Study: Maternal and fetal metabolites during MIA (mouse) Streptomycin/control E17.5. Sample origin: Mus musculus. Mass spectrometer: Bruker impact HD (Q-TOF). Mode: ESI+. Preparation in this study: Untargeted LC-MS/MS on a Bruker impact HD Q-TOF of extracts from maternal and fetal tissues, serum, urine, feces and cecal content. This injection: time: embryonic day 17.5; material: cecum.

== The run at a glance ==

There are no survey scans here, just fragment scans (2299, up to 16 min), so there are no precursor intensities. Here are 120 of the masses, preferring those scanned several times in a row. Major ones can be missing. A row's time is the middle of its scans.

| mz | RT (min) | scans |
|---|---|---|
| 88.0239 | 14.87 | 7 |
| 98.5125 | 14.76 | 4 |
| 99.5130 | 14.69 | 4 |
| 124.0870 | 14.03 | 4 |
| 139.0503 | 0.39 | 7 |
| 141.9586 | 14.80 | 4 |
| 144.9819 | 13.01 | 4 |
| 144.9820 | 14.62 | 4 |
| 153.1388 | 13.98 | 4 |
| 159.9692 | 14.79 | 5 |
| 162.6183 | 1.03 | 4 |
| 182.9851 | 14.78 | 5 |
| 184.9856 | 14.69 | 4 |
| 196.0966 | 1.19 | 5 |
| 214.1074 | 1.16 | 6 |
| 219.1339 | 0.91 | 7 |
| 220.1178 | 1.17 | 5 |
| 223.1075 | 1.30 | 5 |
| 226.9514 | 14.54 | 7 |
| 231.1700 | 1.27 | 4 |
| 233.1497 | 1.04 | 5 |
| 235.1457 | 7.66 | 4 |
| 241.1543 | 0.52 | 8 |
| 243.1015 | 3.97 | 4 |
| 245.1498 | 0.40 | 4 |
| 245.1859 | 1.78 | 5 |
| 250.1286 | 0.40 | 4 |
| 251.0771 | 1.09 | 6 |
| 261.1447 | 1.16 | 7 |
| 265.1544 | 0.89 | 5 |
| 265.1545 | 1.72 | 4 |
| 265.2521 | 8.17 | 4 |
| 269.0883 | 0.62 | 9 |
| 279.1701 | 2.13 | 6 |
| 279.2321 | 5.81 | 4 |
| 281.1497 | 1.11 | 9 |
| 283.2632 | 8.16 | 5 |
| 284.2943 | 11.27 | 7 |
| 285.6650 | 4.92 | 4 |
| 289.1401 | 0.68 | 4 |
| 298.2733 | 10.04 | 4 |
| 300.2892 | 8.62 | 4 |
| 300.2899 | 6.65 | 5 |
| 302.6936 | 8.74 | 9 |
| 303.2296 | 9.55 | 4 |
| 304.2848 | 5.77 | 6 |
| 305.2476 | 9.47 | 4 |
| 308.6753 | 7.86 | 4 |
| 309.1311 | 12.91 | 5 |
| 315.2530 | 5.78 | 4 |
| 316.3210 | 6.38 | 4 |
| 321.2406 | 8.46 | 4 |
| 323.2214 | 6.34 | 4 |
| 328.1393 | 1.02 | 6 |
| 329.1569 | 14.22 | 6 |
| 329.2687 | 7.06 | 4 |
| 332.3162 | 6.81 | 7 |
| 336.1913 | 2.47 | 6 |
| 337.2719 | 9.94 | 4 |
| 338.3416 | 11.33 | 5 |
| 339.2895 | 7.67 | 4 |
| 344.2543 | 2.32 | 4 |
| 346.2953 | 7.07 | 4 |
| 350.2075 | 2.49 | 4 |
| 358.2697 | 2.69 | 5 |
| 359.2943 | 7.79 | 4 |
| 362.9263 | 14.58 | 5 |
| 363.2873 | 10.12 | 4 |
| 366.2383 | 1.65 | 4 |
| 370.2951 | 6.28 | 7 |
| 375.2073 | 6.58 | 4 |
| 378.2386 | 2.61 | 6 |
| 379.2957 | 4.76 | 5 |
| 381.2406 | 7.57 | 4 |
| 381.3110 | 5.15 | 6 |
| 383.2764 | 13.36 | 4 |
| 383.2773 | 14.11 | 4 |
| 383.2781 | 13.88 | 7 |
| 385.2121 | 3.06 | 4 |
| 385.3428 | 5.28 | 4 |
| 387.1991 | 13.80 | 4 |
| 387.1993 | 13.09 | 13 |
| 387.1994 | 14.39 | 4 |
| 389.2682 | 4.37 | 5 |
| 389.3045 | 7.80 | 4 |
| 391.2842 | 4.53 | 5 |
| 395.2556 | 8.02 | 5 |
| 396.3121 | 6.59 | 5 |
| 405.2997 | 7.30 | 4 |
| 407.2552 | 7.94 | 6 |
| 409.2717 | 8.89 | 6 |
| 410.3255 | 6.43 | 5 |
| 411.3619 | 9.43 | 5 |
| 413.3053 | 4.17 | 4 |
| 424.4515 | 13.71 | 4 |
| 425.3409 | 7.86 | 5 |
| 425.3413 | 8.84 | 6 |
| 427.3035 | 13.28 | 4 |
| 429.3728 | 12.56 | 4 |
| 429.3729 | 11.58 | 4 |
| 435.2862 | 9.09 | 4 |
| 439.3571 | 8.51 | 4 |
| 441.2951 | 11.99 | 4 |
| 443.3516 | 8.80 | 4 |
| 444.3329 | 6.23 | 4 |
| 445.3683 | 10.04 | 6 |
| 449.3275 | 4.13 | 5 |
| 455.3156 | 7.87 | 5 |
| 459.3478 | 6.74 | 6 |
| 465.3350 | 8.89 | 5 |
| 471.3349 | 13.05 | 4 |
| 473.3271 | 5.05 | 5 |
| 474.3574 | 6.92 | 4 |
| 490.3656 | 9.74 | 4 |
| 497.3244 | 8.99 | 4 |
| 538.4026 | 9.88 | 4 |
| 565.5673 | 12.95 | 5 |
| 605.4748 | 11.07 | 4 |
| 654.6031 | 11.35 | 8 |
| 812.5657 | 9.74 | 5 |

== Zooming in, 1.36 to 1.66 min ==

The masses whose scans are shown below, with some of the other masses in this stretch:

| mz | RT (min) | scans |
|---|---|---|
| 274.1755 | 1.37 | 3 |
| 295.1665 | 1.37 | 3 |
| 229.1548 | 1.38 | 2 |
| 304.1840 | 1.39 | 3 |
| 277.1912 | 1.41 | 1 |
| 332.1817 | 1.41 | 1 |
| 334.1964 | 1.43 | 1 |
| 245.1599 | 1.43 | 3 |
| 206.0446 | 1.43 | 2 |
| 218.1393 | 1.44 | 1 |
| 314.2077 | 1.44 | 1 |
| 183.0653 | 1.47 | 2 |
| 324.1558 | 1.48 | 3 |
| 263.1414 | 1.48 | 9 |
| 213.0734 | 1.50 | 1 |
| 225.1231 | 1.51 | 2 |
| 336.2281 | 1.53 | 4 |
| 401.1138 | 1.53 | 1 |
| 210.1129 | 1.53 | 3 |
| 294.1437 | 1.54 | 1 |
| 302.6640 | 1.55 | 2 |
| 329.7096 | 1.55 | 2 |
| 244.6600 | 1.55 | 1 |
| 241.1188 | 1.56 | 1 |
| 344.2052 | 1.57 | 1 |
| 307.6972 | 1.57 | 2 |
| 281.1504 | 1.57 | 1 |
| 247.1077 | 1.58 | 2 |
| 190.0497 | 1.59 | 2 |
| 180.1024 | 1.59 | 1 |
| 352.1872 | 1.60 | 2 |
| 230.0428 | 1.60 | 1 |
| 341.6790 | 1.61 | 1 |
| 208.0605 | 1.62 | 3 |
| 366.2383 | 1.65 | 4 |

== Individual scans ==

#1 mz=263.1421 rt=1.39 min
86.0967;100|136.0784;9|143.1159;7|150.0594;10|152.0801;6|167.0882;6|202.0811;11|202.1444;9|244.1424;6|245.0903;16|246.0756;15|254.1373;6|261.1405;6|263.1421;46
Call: [M+H]+ of C11H22N2O3S; a weak lead is Met-Leu, CSCCC(N)C(=O)NC(CC(C)C)C(=O)O or something close to it. Likely class: Carboxylic acids and derivatives.
Annotated peaks:
  263.1421: C11H23N2O3S+ precursor
  202.1444: C10H20NO3+ (CH3NS lost)
  167.0882: C10H15S+
  150.0594: C5H12NO2S+
  136.0784: C5H14NOS+
  86.0967: C5H12N+

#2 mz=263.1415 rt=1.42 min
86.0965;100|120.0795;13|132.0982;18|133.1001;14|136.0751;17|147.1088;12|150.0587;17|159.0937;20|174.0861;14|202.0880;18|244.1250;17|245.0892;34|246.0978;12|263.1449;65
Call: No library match. No formula scored well. Fragments with one fitting formula: 86.0965 C5H12N+. Often a marker: 86.0965 (leucine or isoleucine immonium); isomers are possible.

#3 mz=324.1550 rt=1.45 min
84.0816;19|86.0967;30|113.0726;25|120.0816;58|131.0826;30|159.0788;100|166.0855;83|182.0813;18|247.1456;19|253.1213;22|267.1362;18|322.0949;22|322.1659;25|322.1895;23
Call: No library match. Candidate ion formulas, none certain: C15H22N3O5+, score 0.62. Top candidate: [M+H]+ of C15H21N3O5. Assuming C15H22N3O5+: fragment formulas: 267.1362 C13H19N2O4+, 247.1456 C14H19N2O2+, 182.0813 C9H12NO3+, 166.0855 C9H12NO2+, 131.0826 C5H11N2O2+, 120.0816 C8H10N+, 86.0967 C5H12N+, 84.0816 C5H10N+.

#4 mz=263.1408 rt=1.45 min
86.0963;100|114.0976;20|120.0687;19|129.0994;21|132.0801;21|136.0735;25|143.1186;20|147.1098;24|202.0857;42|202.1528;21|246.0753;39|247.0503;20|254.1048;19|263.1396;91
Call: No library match. No formula scored well. Fragments with one fitting formula: 143.1186 C7H15N2O+, 86.0963 C5H12N+. Often a marker: 86.0963 (leucine or isoleucine immonium); isomers are possible.

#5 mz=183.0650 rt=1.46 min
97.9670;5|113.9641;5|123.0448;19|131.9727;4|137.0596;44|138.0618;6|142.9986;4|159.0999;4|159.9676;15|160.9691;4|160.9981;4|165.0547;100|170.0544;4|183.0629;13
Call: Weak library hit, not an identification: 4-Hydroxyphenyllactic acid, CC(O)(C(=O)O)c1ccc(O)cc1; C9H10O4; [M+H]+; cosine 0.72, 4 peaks. Candidate ion formulas, none certain: C9H11O4+, score 0.94. Top candidate: [M+H]+ of C9H10O4. Assuming C9H11O4+: peaks explained: 165.0547 C9H9O3+, 137.0596 C8H9O2+, 123.0448 C7H7O2+. Precursor loses H2O to 165.0547, CH2O2 to 137.0596, C2H4O2 to 123.0448.

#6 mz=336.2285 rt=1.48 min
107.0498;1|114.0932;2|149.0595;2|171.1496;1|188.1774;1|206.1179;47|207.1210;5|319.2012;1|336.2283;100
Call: Ion C18H30N3O3+, likely [M+H]+ of C18H29N3O3; structure open. Likely class: Phenols.
Annotated peaks:
  336.2283: C18H30N3O3+ precursor
  206.1179: C12H16NO2+
Possible structures for C18H29N3O3 [M+H]+ (probability):
  CC(=O)NCCCCNCCCNC(=O)CCc1ccc(O)cc1 (in silico) 22%
  something else 78%

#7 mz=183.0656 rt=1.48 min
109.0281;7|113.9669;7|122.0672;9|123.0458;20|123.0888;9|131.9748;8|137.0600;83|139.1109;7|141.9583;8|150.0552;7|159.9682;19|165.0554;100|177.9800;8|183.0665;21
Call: Ion formula probably C9H11O4+. The call may need more than this one scan.
Annotated peaks:
  183.0665: C9H11O4+ precursor
  165.0554: C9H9O3+ (H2O lost)
  137.0600: C8H9O2+ (CH2O2 lost)
  109.0281: C6H5O2+ (C3H6O2 lost)
Possible structures for C9H10O4 [M+H]+ (probability):
  3,5-Dihydroxyphenylpropionoic acid, O=C(O)CCc1cc(O)cc(O)c1 21%
  Dihydrocaffeic acid, O=C(O)CCc1ccc(O)c(O)c1 7%
  something else 72%

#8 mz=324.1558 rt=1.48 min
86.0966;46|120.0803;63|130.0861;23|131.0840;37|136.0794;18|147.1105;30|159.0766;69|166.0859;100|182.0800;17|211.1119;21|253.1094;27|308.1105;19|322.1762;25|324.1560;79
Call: Ion formula probably C15H22N3O5+.
Annotated peaks:
  324.1560: C15H22N3O5+ precursor
  182.0800: C9H12NO3+
  166.0859: C9H12NO2+
  159.0766: C6H11N2O3+
  130.0861: C6H12NO2+
  120.0803: C8H10N+
  86.0966: C5H12N+
Possible structures for C15H21N3O5 [M+H]+ (probability):
  Ala-Ser-Phe, CC(N)C(=O)NC(CO)C(=O)NC(Cc1ccccc1)C(=O)O 20%
  Ser-Ala-Phe, CC(NC(=O)C(N)CO)C(=O)NC(Cc1ccccc1)C(=O)O 14%
  Thr-Gly-Phe, CC(O)C(N)C(=O)NCC(=O)NC(Cc1ccccc1)C(=O)O 9%
  Gly-Thr-Phe, CC(O)C(NC(=O)CN)C(=O)NC(Cc1ccccc1)C(=O)O 7%
  something else 50%

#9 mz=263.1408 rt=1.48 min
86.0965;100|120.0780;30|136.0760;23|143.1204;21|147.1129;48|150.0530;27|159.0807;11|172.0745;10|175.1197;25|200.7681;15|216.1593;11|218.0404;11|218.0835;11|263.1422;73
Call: Ion formula probably C11H23N2O3S+. The call may need more than this one scan.
Annotated peaks:
  263.1422: C11H23N2O3S+ precursor
  218.0835: C9H16NO3S+ (C2H7N lost)
  216.1593: C11H22NO3+ (HNS lost)
  147.1129: C6H15N2O2+
  136.0760: C8H10NO+
  86.0965: C5H12N+
Possible structures for C11H22N2O3S [M+H]+ (probability):
  Leu-met, CSCCC(NC(=O)C(N)CC(C)C)C(=O)O 9%
  H-Ile-Met-OH, CCC(C)C(N)C(=O)NC(CCSC)C(=O)O 3%
  something else 88%

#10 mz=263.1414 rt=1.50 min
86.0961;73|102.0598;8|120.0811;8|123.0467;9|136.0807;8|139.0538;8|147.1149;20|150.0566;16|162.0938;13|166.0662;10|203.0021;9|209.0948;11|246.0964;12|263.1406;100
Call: Ion formula probably C11H23N2O3S+. The call may need more than this one scan.
Annotated peaks:
  263.1406: C11H23N2O3S+ precursor
  209.0948: C7H17N2O3S+ (C4H6 lost)
  162.0938: C7H16NOS+
  123.0467: C4H11O2S+
  120.0811: C8H10N+
  86.0961: C5H12N+
Possible structures for C11H22N2O3S [M+H]+ (probability):
  Leu-met, CSCCC(NC(=O)C(N)CC(C)C)C(=O)O 9%
  H-Ile-Met-OH, CCC(C)C(N)C(=O)NC(CCSC)C(=O)O 3%
  something else 88%

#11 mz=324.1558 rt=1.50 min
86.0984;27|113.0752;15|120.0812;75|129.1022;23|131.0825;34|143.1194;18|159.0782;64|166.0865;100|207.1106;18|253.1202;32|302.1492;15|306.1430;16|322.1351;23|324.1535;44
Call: Ion C15H22N3O5+, likely [M+H]+ of C15H21N3O5; structure open.
Annotated peaks:
  324.1535: C15H22N3O5+ precursor
  306.1430: C15H20N3O4+ (H2O lost)
  166.0865: C9H12NO2+
  131.0825: C5H11N2O2+
  129.1022: C6H13N2O+
  120.0812: C8H10N+
Possible structures for C15H21N3O5 [M+H]+ (probability):
  Ala-Ser-Phe, CC(N)C(=O)NC(CO)C(=O)NC(Cc1ccccc1)C(=O)O 26%
  Ser-Ala-Phe, CC(NC(=O)C(N)CO)C(=O)NC(Cc1ccccc1)C(=O)O 13%
  Thr-Gly-Phe, CC(O)C(N)C(=O)NCC(=O)NC(Cc1ccccc1)C(=O)O 8%
  Gly-Thr-Phe, CC(O)C(NC(=O)CN)C(=O)NC(Cc1ccccc1)C(=O)O 7%
  something else 46%

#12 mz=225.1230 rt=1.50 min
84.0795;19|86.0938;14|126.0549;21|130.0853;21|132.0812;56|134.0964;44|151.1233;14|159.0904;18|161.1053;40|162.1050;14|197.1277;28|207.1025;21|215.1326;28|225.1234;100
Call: The ion is C11H17N2O3+. A better scan would help confirm this.
Annotated peaks:
  225.1234: C11H17N2O3+ precursor
  197.1277: C10H17N2O2+ (CO lost)
  159.0904: C10H11N2+
  151.1233: C9H15N2+ (C2H2O3 lost)
  134.0964: C9H12N+ (C2H5NO3 lost)
  132.0812: C9H10N+ (C2H7NO3 lost)
  130.0853: C6H12NO2+ (C5H5NO lost)
  126.0549: C6H8NO2+ (C5H9NO lost)
  84.0795: C5H10N+

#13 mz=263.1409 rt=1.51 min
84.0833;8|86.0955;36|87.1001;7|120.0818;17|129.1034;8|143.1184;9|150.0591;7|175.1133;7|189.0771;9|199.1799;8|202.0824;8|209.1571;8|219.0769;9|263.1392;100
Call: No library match. Candidate ion formulas, none certain: C14H19N2O3+, score 0.13. Fragments with one fitting formula: 129.1034 C6H13N2O+, 120.0818 C8H10N+, 86.0955 C5H12N+. Often a marker: 120.0818 (phenylalanine immonium), 86.0955 (leucine or isoleucine immonium); isomers are possible.

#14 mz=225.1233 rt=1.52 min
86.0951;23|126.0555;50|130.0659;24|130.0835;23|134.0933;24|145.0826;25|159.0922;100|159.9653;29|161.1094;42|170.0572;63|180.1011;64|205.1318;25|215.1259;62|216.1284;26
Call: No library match. No formula scored well. Precursor loses CH3NO to 180.1011.

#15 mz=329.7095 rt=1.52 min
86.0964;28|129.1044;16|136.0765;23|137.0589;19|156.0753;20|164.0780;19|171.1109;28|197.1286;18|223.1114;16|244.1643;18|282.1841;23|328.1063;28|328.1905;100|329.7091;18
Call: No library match. No formula scored well. Fragments with one fitting formula: 86.0964 C5H12N+. Often a marker: 86.0964 (leucine or isoleucine immonium); isomers are possible.

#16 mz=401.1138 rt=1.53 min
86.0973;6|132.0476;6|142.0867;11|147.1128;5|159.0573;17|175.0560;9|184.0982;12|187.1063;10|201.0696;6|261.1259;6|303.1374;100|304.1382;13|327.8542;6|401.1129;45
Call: Tentatively S-acetylphosphopantotheine, CC(=O)SCCNC(=O)CCNC(=O)C(O)C(C)(C)COP(=O)(O)O (C13H25N2O8PS, [M+H]+). Likely class: Carboxylic acids and derivatives.
Annotated peaks:
  401.1129: C13H26N2O8PS+ precursor
  303.1374: C13H23N2O4S+ (H3PO4 lost)
  187.1063: C8H15N2O3+
  184.0982: C9H14NO3+
  147.1128: C6H15N2O2+
  142.0867: C7H12NO2+
  132.0476: C5H10NOS+
  86.0973: C5H12N+
Possible structures for C13H25N2O8PS [M+H]+ (probability):
  S-acetylphosphopantotheine, CC(=O)SCCNC(=O)CCNC(=O)C(O)C(C)(C)COP(=O)(O)O 62%
  CC(=O)SCCNC(=O)CCNC(=O)C(O)CC(C)(C)OP(=O)(O)O 3%
  something else 35%

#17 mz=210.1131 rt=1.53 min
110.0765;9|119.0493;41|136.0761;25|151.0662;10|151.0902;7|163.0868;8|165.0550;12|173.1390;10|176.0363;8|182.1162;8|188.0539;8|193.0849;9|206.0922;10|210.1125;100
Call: Ion C11H16NO3+, likely [M+H]+ of C11H15NO3; structure open.

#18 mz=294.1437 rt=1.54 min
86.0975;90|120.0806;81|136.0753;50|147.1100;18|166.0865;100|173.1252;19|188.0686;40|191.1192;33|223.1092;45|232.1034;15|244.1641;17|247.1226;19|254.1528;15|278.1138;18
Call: Ion formula probably C14H20N3O4+.
Annotated peaks:
  278.1138: C13H16N3O4+ (CH4 lost)
  223.1092: C11H15N2O3+ (C3H5NO lost)
  191.1192: C11H15N2O+
  166.0865: C9H12NO2+
  136.0753: C8H10NO+
  120.0806: C8H10N+
  86.0975: C5H12N+
Possible structures for C14H19N3O4 [M+H]+ (probability):
  Ala-Gly-Phe, CC(N)C(=O)NCC(=O)NC(Cc1ccccc1)C(=O)O 19%
  Ala-Phe-Gly, CC(N)C(=O)NC(Cc1ccccc1)C(=O)NCC(=O)O 6%
  Gln-Phe, NC(=O)CCC(N)C(=O)NC(Cc1ccccc1)C(=O)O 5%
  something else 70%

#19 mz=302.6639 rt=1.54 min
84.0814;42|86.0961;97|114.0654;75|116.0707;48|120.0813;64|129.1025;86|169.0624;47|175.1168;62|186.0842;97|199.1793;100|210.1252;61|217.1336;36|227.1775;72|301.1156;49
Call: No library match. No formula scored well. Fragments with one fitting formula: 86.0961 C5H12N+, 84.0814 C5H10N+. Often a marker: 86.0961 (leucine or isoleucine immonium), 84.0814 (lysine or pipecolate immonium); isomers are possible.

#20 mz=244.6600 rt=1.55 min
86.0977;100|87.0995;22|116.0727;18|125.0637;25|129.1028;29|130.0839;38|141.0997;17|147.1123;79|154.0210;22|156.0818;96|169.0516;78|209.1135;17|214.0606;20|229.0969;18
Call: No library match. No formula scored well.

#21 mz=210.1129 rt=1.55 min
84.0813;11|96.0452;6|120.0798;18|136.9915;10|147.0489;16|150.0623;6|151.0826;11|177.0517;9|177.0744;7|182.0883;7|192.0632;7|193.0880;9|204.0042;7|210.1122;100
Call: The ion is C11H16NO3+.

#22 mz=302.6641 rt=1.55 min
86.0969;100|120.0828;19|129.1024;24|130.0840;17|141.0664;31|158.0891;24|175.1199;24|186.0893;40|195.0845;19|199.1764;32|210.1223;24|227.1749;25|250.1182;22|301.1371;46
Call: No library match. No formula scored well. Fragments with one fitting formula: 86.0969 C5H12N+. Often a marker: 86.0969 (leucine or isoleucine immonium); isomers are possible.

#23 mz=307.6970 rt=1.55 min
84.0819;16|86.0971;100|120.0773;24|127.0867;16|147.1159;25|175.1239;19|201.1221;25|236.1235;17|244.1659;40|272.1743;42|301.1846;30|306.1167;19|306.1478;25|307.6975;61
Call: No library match. No formula scored well. Fragments with one fitting formula: 86.0971 C5H12N+, 84.0819 C5H10N+. Often a marker: 86.0971 (leucine or isoleucine immonium), 84.0819 (lysine or pipecolate immonium); isomers are possible.

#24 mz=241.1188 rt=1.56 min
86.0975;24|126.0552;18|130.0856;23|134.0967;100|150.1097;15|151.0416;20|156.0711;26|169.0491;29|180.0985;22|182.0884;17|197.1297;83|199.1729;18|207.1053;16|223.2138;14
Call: Ion formula probably C11H17N2O4+.
Annotated peaks:
  197.1297: C10H17N2O2+ (CO2 lost)
  169.0491: C8H9O4+ (C3H8N2 lost)
  134.0967: C9H12N+
  130.0856: C6H12NO2+
  126.0552: C6H8NO2+
  86.0975: C5H12N+

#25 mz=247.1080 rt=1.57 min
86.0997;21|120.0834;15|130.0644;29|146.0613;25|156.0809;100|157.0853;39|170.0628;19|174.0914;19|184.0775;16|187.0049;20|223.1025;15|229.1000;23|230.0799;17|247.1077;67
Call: The ion is C13H15N2O3+.
Annotated peaks:
  247.1077: C13H15N2O3+ precursor
  230.0799: C13H12NO3+ (NH3 lost)
  174.0914: C11H12NO+ (C2H3NO2 lost)
  156.0809: C11H10N+ (C2H5NO3 lost)
  146.0613: C9H8NO+
  130.0644: C9H8N+

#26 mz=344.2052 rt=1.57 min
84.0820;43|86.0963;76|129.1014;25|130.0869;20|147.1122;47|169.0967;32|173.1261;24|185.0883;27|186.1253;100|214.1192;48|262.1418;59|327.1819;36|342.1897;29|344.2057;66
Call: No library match. No formula scored well. Fragments with one fitting formula: 147.1122 C6H15N2O2+, 86.0963 C5H12N+, 84.0820 C5H10N+. Often a marker: 86.0963 (leucine or isoleucine immonium), 84.0820 (lysine or pipecolate immonium); isomers are possible.

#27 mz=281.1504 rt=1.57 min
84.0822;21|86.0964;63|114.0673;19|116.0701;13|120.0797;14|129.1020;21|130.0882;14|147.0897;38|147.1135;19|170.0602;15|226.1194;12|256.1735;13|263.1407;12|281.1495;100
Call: Ion formula probably C14H21N2O4+. A better scan would help confirm this.
Annotated peaks:
  281.1495: C14H21N2O4+ precursor
  263.1407: C14H19N2O3+ (H2O lost)
  170.0602: C11H8NO+
  147.1135: C6H15N2O2+
  129.1020: C6H13N2O+
  120.0797: C8H10N+
  116.0701: C5H10NO2+
  86.0964: C5H12N+

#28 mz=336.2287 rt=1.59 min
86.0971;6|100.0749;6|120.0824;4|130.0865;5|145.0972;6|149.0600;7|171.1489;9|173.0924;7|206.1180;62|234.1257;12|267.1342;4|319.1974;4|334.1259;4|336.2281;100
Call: Ion formula probably C18H30N3O3+.
Annotated peaks:
  336.2281: C18H30N3O3+ precursor
  206.1180: C12H16NO2+
  173.0924: C7H13N2O3+
  171.1489: C9H19N2O+
  149.0600: C9H9O2+
  145.0972: C6H13N2O2+
  130.0865: C6H12NO2+
  100.0749: C5H10NO+
  86.0971: C5H12N+

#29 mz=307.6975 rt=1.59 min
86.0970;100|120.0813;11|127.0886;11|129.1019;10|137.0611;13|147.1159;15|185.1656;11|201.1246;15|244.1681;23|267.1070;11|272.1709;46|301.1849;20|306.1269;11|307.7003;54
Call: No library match. No formula scored well. Fragments with one fitting formula: 86.0970 C5H12N+. Often a marker: 86.0970 (leucine or isoleucine immonium); isomers are possible.

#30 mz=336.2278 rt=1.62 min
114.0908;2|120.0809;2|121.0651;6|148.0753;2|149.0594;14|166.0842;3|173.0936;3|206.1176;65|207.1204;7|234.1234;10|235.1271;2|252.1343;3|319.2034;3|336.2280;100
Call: Ion C18H30N3O3+, likely [M+H]+ of C18H29N3O3; structure open. Likely class: Phenols.
Annotated peaks:
  336.2280: C18H30N3O3+ precursor
  319.2034: C18H27N2O3+ (NH3 lost)
  252.1343: C12H18N3O3+ (C6H12 lost)
  234.1234: C12H16N3O2+
  206.1176: C12H16NO2+
  149.0594: C9H9O2+
  121.0651: C8H9O+
Possible structures for C18H29N3O3 [M+H]+ (probability):
  CC(=O)NCCCCNCCCNC(=O)CCc1ccc(O)cc1 (in silico) 22%
  something else 78%

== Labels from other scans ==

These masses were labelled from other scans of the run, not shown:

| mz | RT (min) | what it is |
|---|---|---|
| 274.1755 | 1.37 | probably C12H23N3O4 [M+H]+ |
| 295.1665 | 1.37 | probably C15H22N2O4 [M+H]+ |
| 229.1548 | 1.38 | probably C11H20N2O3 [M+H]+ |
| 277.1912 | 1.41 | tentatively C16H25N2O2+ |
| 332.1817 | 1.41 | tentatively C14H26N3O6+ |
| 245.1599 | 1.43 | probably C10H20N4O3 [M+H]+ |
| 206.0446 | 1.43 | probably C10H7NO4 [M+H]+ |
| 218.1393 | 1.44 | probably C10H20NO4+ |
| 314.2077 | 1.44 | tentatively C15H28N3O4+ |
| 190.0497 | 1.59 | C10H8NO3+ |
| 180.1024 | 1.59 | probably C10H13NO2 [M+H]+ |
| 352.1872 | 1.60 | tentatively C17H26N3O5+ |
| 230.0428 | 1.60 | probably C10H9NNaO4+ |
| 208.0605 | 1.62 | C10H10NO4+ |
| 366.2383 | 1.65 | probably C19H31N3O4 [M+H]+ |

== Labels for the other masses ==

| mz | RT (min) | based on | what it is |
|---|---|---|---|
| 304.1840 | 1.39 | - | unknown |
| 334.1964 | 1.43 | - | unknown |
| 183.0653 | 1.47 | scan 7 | tentatively C9H11O4+ |
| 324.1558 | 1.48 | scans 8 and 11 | probably C15H21N3O5 [M+H]+ |
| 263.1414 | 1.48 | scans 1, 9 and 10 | tentatively Met-Leu or an isomer, C11H22N2O3S [M+H]+ |
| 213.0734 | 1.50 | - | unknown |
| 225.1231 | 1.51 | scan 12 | probably C11H17N2O3+ |
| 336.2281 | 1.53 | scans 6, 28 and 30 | probably C18H29N3O3 [M+H]+ |
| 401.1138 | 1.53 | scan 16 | tentatively S-acetylphosphopantotheine, C13H25N2O8PS [M+H]+ |
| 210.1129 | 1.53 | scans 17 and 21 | probably C11H15NO3 [M+H]+ |
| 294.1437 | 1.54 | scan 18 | tentatively C14H20N3O4+ |
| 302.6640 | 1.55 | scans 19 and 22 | unknown |
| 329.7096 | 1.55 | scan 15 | unknown |
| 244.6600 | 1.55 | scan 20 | unknown |
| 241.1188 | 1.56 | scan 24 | tentatively C11H17N2O4+ |
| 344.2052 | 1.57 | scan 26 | unknown |
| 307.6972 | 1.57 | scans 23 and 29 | unknown |
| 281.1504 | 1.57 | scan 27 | tentatively C14H21N2O4+ |
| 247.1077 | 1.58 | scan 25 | C13H15N2O3+ |
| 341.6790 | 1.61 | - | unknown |